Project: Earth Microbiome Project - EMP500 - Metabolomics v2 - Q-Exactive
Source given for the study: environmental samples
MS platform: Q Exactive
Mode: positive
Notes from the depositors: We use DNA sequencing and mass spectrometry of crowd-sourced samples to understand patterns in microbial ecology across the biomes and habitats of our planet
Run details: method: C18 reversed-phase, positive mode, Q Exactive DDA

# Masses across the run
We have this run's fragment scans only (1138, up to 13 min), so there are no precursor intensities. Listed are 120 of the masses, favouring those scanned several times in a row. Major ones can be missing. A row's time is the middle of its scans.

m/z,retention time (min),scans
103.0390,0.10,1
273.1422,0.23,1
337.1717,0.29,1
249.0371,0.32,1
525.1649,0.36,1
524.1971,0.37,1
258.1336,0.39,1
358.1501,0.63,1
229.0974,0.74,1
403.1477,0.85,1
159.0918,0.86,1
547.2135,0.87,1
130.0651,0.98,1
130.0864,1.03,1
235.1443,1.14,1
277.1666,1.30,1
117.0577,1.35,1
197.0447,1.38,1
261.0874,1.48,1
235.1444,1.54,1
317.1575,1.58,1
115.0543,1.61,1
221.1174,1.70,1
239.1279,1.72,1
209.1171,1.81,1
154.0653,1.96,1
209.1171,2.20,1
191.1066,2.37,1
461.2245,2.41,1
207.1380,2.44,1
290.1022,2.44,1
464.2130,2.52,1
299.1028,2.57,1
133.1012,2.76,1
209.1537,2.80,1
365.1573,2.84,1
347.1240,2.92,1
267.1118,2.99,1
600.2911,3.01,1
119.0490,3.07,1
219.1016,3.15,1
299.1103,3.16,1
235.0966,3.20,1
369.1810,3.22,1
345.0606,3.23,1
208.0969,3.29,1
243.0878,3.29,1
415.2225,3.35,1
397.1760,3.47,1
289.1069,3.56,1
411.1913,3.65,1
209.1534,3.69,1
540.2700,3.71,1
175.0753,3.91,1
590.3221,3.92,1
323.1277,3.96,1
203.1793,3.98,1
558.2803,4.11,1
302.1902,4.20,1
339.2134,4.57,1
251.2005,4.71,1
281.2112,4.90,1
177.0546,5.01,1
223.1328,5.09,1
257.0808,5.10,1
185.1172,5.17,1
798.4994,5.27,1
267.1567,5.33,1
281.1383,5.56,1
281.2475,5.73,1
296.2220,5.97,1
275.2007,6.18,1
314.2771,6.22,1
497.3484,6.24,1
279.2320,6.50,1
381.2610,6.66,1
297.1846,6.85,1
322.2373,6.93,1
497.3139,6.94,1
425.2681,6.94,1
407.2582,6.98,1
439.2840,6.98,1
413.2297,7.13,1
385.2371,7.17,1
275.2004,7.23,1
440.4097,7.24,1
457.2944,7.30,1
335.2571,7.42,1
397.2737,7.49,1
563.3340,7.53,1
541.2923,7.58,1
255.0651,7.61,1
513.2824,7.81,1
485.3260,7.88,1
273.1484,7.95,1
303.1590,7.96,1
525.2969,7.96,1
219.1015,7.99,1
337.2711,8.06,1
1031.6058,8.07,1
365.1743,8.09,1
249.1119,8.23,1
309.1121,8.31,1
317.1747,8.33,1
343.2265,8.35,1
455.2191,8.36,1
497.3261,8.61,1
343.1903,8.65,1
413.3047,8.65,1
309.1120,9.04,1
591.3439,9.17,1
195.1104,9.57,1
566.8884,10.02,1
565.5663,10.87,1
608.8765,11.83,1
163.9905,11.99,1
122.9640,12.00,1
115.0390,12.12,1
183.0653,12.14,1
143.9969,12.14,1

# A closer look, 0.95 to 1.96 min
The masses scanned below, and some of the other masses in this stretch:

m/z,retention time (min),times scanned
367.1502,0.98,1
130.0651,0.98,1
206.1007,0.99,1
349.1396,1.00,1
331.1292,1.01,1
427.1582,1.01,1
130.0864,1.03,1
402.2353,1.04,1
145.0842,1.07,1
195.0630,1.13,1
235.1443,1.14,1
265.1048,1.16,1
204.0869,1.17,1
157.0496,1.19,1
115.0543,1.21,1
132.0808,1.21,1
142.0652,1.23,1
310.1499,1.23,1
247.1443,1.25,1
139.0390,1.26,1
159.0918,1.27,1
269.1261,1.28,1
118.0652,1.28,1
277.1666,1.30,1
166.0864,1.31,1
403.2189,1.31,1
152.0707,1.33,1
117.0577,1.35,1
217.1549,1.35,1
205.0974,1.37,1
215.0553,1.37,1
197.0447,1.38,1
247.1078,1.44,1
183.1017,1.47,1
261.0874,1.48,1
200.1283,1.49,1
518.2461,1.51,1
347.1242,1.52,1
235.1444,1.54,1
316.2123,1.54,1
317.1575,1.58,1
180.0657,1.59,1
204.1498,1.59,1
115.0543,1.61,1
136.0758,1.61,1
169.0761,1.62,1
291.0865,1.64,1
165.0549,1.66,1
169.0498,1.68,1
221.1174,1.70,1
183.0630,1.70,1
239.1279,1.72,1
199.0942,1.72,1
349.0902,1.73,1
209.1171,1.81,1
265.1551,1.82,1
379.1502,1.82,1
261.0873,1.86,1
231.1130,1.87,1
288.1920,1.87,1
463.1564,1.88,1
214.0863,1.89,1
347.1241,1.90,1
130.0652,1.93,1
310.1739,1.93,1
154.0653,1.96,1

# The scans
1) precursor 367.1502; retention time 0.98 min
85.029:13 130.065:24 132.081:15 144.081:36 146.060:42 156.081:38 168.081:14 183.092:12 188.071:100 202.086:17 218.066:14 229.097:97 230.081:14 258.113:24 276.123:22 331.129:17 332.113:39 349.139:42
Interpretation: Assigned product ions: 229.097 C13H13N2O2+, 188.071 C11H10NO2+, 146.060 C9H8NO+. Level 3: C17H22N2O7 | [M+H]+ | 1-beta-D-Glucopyranosyl-L-tryptophan or isomer | OC1C(CO)OC(n2cc(CC(N)C(=O)O)c3ccccc32)C(O)C1O. (Nucleosides, nucleotides, and analogues / Nucleoside and nucleotide analogues)

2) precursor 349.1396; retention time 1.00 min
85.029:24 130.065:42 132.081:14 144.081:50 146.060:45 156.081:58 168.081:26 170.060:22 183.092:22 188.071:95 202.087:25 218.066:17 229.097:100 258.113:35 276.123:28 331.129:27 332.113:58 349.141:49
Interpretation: Comes out with scan 1, and the two masses fit one molecule, C17H22N2O7, as [M+H]+ there and [M+H-H2O]+ here. So this ion is probably C17H21N2O6+.

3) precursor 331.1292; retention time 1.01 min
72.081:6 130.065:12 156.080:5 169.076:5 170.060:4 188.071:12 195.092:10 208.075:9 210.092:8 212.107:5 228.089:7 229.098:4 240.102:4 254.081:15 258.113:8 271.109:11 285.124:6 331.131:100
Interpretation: Elutes with scan 1, and together they fit one molecule, C17H22N2O7, as [M+H]+ there and [M+H-2H2O]+ here. From this scan alone: Precursor loses CH2O2 to 285.124, C2H4O2 to 271.109, C6H10O5 to 169.076. Tentative formulas, best first: C17H19N2O5+, score 0.89. The first would be C17H18N2O5 as [M+H]+. Assuming C17H19N2O5+: assigned product ions: 254.081 C15H12NO3+, 130.065 C9H8N+. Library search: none.

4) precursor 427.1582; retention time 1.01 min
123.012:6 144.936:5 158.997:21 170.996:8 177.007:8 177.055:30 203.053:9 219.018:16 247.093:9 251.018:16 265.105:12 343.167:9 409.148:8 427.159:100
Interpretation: Precursor loses H2O to 409.148, C6H10O5 to 265.105. No confident formula. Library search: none.

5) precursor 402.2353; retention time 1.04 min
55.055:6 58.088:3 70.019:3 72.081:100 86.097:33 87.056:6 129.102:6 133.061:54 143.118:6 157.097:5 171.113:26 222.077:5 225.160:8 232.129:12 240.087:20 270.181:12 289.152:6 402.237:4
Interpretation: Fragment formulas: 270.181 C13H24N3O3+, 240.087 C11H14NO5+, 171.113 C8H15N2O2+, 133.061 C4H9N2O3+, 86.097 C5H12N+, 72.081 C4H10N+. Likely formula C17H31N5O6 ([M+H]+, ion C17H32N5O6+). (p = 0.98). Likely class: Polypeptides.
Possible structures for C17H31N5O6 [M+H]+ (probability):
- CCC(C)C(N)C(=O)NCC(=O)NC(C(=O)NC(CC(N)=O)C(=O)O)C(C)C (in silico): 10%
- CC(C)CC(N)C(=O)NCC(=O)NC(C(=O)NC(CC(N)=O)C(=O)O)C(C)C (in silico): 6%
- something else: 84%

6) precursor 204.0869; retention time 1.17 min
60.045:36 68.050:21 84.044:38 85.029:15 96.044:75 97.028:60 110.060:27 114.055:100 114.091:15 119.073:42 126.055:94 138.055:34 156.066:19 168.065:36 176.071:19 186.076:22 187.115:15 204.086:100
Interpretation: Assigned ions: 168.065 C8H10NO3+, 126.055 C6H8NO2+, 114.055 C5H8NO2+, 97.028 C5H5O2+, 96.044 C5H6NO+, 84.044 C4H6NO+. Ion formula C8H14NO5+; adduct and structure open. (p = 1.00) Likely class: Organooxygen compounds.

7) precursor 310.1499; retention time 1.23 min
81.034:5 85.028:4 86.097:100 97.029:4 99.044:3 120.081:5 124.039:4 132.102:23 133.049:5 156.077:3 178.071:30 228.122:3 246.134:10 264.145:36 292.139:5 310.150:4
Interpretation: Assigned ions: 264.145 C11H22NO6+, 246.134 C11H20NO5+, 178.071 C6H12NO5+, 132.102 C6H14NO2+, 86.097 C5H12N+, 81.034 C5H5O+. Likely formula C12H23NO8 ([M+H]+, ion C12H24NO8+). (p = 1.00). Likely class: Carboxylic acids and derivatives.
Possible structures for C12H23NO8 [M+H]+ (probability):
- CCC(C)C(NC(=O)C(O)C(O)C(O)C(O)CO)C(=O)O (in silico): 16%
- CC(C)CC(NC(=O)C(O)C(O)C(O)C(O)CO)C(=O)O: 12%
- something else: 72%

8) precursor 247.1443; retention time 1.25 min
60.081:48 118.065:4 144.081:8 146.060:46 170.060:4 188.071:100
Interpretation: The precursor loses C3H9N (trimethylamine) to 188.071. Marker ions: 60.081 protonated trimethylamine. Neutral formula C14H18N2O2 ([M+H]+); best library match Hypaphorine, SMILES C[N+](C)(C)C(Cc1c[nH]c2ccccc12)C(=O)[O-]. Belongs to Carboxylic acids and derivatives.

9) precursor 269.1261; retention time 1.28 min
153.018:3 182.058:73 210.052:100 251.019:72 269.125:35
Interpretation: Appears at about the same time as scan 8, and together they fit one molecule, C14H18N2O2, as [M+H]+ there and [M+Na]+ here. That would make the ion C14H18N2NaO2+.

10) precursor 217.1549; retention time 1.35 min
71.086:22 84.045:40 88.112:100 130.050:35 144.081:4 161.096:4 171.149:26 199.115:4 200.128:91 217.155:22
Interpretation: Fragment formulas: 200.128 C10H18NO3+, 130.050 C5H8NO3+, 88.112 C5H14N+, 84.045 C4H6NO+. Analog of Theanine (CCNC(=O)CCC(N)C(=O)O); mass difference +42.0470, +C3H6. Formula C10H20N2O3, [M+H]+. Treat the relationship as a lead only.

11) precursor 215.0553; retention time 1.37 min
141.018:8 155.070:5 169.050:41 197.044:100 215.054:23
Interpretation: Fragment formulas: 197.044 C9H9O5+, 169.050 C8H9O4+, 141.018 C6H5O4+. Likely formula C9H10O6 ([M+H]+, ion C9H11O6+). (p = 0.95).
Possible structures for C9H10O6 [M+H]+ (probability):
- CC1OC(=O)C(C(=O)CCC(=O)O)=C1O: 37%
- 2-(3-hydroxy-5-oxo-4-propanoyl-2H-furan-2-yl)acetic acid, CCC(=O)C1=C(O)C(CC(=O)O)OC1=O: 5%
- CC(O)C(=O)c1oc(CO)cc(=O)c1O: 3%
- something else: 55%

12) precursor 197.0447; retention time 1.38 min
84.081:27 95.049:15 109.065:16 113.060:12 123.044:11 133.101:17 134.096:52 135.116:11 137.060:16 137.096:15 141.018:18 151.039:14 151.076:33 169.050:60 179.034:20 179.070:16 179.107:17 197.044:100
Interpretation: Precursor loses H2O to 179.034, CO to 169.050, CH2O2 to 151.039, C2H2O3 to 123.044. By mass alone: 169.050 C8H9O4+, 141.018 C6H5O4+, 137.060 C8H9O2+, 109.065 C7H9O+, 95.049 C6H7O+. No confident formula. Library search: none.

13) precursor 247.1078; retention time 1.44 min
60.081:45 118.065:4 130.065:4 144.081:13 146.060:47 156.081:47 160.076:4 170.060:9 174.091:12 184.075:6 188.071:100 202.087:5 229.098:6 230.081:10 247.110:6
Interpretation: Likely formula C13H14N2O3 ([M+H]+, ion C13H15N2O3+). (p = 0.81)

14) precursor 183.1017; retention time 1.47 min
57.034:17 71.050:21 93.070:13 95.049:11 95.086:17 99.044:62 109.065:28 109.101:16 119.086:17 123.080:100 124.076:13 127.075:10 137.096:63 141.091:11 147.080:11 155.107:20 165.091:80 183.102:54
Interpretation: Peaks explained: 165.091 C10H13O2+, 137.096 C9H13O+, 123.080 C8H11O+, 109.065 C7H9O+, 99.044 C5H7O2+, 71.050 C4H7O+. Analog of Dihydroactinidiolide (CC1(C)CCCC2(C)OC(=O)C=C12); mass difference +1.9793, +O -CH2. Formula C10H14O3, [M+H]+. Treat the relationship as a lead only.

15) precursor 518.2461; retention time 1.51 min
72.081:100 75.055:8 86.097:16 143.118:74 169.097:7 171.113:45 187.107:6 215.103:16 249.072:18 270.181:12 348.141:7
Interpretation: By mass alone: 171.113 C8H15N2O2+, 143.118 C7H15N2O+, 86.097 C5H12N+, 75.055 C2H7N2O+, 72.081 C4H10N+. Tentative formulas, best first: C21H36N5O10+, score 0.16. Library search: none.

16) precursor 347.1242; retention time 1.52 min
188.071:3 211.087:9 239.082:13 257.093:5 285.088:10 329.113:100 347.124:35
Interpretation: Precursor loses H2O to 329.113. Assigned ions: 329.113 C17H17N2O5+, 285.088 C15H13N2O4+, 239.082 C14H11N2O2+. Likely formula C17H18N2O6 ([M+H]+, ion C17H19N2O6+). (p = 0.85)

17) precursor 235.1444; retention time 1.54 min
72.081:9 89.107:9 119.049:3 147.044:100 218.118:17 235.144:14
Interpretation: Neutral losses: H3N (ammonia) to 218.118, C9H6O2 (a coumaroyl unit) to 89.107. Characteristic ions: 147.044 coumaroyl acylium. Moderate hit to Coumaroyl putrescin, NCCCCNC(=O)C=Cc1ccc(O)cc1; C13H18N2O2 as [M+H]+. The formula is firmer than the structure.

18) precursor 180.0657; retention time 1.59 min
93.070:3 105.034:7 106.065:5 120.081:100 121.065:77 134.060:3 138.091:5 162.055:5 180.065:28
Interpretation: Assigned ions: 121.065 C8H9O+, 105.034 C7H5O+. Ion formula C9H10NO3+; adduct and structure open. (p = 0.99)

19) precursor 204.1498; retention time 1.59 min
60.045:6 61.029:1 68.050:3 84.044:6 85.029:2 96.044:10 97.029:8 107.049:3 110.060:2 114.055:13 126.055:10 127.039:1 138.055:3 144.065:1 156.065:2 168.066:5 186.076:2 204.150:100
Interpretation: By mass alone: 68.050 C4H6N+. No confident formula. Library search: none.

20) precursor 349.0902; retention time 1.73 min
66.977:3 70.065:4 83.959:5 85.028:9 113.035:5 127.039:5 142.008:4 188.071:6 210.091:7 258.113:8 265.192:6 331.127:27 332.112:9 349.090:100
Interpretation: By mass alone: 127.039 C6H7O3+, 85.028 C4H5O2+, 70.065 C4H8N+. No confident formula. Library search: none.

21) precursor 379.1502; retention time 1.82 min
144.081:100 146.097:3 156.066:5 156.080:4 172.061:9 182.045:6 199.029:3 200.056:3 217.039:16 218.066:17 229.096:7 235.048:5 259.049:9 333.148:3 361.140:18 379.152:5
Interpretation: Precursor loses H2O to 361.140. Assigned ions: 361.140 C18H21N2O6+, 218.066 C8H12NO6+, 172.061 C7H10NO4+, 144.081 C10H10N+. Likely formula C18H22N2O7 ([M+H]+, ion C18H23N2O7+). (p = 0.88)

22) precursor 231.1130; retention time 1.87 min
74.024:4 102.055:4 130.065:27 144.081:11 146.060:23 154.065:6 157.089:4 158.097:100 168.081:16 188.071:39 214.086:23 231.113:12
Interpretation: Fragment formulas: 214.086 C13H12NO2+, 188.071 C11H10NO2+, 168.081 C12H10N+, 158.097 C11H12N+, 146.060 C9H8NO+, 130.065 C9H8N+. [M+H]+, C13H14N2O2, CC1NC(C(=O)O)Cc2c1[nH]c1ccccc21, Tetrahydroharman-3-carboxylic acid [level 2] Stereochemistry is not determined.

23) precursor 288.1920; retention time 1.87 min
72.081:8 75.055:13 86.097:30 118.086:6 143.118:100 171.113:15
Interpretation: Fragment formulas: 171.113 C8H15N2O2+, 143.118 C7H15N2O+, 86.097 C5H12N+. Likely formula C13H25N3O4 ([M+H]+, ion C13H26N3O4+). (p = 0.98).
Possible structures for C13H25N3O4 [M+H]+ (probability):
- Gly-Ile-Val, CCC(C)C(NC(=O)CN)C(=O)NC(C(=O)O)C(C)C: 23%
- Gly-Leu-Val, CC(C)CC(NC(=O)CN)C(=O)NC(C(=O)O)C(C)C: 7%
- something else: 70%

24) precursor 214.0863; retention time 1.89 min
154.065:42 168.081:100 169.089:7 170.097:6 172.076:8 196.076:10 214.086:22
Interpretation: Comes out with scan 22, and the two masses fit one molecule, C13H14N2O2, as [M+H]+ there and [M+H-NH3]+ here. That would make the ion C13H12NO2+.

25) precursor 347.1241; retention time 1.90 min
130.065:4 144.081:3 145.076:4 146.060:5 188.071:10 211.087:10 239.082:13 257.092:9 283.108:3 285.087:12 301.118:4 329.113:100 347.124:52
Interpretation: Fragment formulas: 329.113 C17H17N2O5+, 285.087 C15H13N2O4+, 257.092 C14H13N2O3+, 239.082 C14H11N2O2+, 211.087 C13H11N2O+, 188.071 C11H10NO2+. Likely formula C17H18N2O6 ([M+H]+, ion C17H19N2O6+). (p = 0.84)

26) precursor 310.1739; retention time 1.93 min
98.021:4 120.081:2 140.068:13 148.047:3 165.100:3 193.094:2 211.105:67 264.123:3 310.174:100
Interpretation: Comes out with scan 23, and the two masses fit one molecule, C13H25N3O4, as [M+H]+ there and [M+Na]+ here. The ion is then C13H25N3NaO4+.

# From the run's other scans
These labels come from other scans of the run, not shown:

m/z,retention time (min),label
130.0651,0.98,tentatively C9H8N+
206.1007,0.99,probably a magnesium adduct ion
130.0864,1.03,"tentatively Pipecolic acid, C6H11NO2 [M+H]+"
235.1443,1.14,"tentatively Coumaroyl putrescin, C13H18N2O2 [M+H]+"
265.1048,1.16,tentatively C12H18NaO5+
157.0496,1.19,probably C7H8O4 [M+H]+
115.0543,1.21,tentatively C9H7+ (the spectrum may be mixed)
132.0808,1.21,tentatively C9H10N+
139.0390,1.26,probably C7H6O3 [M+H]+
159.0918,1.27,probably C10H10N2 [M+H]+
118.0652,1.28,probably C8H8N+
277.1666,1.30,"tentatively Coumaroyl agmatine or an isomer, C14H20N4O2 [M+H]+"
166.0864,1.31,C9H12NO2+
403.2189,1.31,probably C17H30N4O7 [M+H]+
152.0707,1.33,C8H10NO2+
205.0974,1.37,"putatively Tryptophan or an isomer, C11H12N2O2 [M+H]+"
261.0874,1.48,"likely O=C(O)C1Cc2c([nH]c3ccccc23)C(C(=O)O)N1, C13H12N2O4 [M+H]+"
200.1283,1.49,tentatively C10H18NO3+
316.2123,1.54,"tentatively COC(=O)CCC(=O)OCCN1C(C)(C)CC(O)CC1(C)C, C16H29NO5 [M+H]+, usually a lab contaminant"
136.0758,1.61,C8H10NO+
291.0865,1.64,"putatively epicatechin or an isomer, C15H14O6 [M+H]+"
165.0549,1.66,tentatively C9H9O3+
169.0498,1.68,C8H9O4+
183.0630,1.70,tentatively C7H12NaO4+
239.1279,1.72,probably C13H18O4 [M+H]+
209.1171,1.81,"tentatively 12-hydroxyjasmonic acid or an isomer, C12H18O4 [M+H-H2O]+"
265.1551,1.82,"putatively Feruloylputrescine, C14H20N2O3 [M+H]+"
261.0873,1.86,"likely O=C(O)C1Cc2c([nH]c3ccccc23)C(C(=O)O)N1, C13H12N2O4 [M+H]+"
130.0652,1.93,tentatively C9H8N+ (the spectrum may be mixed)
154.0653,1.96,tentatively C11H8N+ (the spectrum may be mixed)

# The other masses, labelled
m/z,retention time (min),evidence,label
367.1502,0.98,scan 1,"tentatively 1-beta-D-Glucopyranosyl-L-tryptophan or an isomer, C17H22N2O7 [M+H]+"
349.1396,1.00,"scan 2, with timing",probably [M+H-H2O]+ of the molecule that gives 367.1502 (tentatively 1-beta-D-Glucopyranosyl-L-tryptophan or an isomer)
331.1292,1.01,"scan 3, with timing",probably [M+H-2H2O]+ of the molecule that gives 367.1502 (tentatively 1-beta-D-Glucopyranosyl-L-tryptophan or an isomer)
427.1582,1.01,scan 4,not assigned
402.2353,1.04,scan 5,probably C17H31N5O6 [M+H]+
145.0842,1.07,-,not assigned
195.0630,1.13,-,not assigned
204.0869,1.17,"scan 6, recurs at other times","C8H14NO5+ (perhaps background, or a peak's tail)"
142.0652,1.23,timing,probably [M+H-NH3]+ of the molecule that gives 159.0918 (C10H10N2)
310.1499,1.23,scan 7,probably C12H23NO8 [M+H]+
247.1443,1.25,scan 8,"putatively Hypaphorine, C14H18N2O2 [M+H]+"
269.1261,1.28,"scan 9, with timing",probably [M+Na]+ of the molecule that gives 247.1443 (putatively Hypaphorine)
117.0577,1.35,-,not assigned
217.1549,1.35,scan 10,probably C10H20N2O3 [M+H]+
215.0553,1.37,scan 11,probably C9H10O6 [M+H]+
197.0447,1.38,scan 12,not assigned
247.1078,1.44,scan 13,probably C13H14N2O3 [M+H]+
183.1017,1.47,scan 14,probably C10H14O3 [M+H]+
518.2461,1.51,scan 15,not assigned
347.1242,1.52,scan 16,probably C17H18N2O6 [M+H]+
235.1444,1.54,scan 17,"tentatively Coumaroyl putrescin or an isomer, C13H18N2O2 [M+H]+"
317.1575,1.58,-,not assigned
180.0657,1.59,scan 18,C9H10NO3+
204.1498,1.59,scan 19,not assigned
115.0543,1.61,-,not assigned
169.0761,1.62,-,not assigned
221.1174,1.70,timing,probably [M+H-H2O]+ of the molecule that gives 239.1279 (C13H18O4)
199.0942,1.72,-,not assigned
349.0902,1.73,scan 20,not assigned
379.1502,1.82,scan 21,probably C18H22N2O7 [M+H]+
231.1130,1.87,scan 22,"putatively Tetrahydroharman-3-carboxylic acid, C13H14N2O2 [M+H]+"
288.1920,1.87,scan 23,probably C13H25N3O4 [M+H]+
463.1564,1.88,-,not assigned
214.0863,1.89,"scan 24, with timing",probably [M+H-NH3]+ of the molecule that gives 231.1130 (putatively Tetrahydroharman-3-carboxylic acid)
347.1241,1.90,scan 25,probably C17H18N2O6 [M+H]+
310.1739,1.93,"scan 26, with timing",probably [M+Na]+ of the molecule that gives 288.1920 (C13H25N3O4)

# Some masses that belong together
- At 0.98 min, 3 masses probably come from one molecule, tentatively 1-beta-D-Glucopyranosyl-L-tryptophan or an isomer (C17H22N2O7): 367.1502 [M+H]+, 349.1396 [M+H-H2O]+ and 331.1292 [M+H-2H2O]+.
- At 1.25 min, 2 masses probably come from one molecule, putatively Hypaphorine (C14H18N2O2): 247.1443 [M+H]+ and 269.1261 [M+Na]+.
- At 1.27 min, 2 masses probably come from one molecule, C10H10N2: 159.0918 [M+H]+ and 142.0652 [M+H-NH3]+.
- At 1.72 min, 2 masses probably come from one molecule, C13H18O4: 239.1279 [M+H]+ and 221.1174 [M+H-H2O]+.
- At 1.87 min, 2 masses probably come from one molecule, putatively Tetrahydroharman-3-carboxylic acid (C13H14N2O2): 231.1130 [M+H]+ and 214.0863 [M+H-NH3]+.
- At 1.87 min, 2 masses probably come from one molecule, C13H25N3O4: 288.1920 [M+H]+ and 310.1739 [M+Na]+.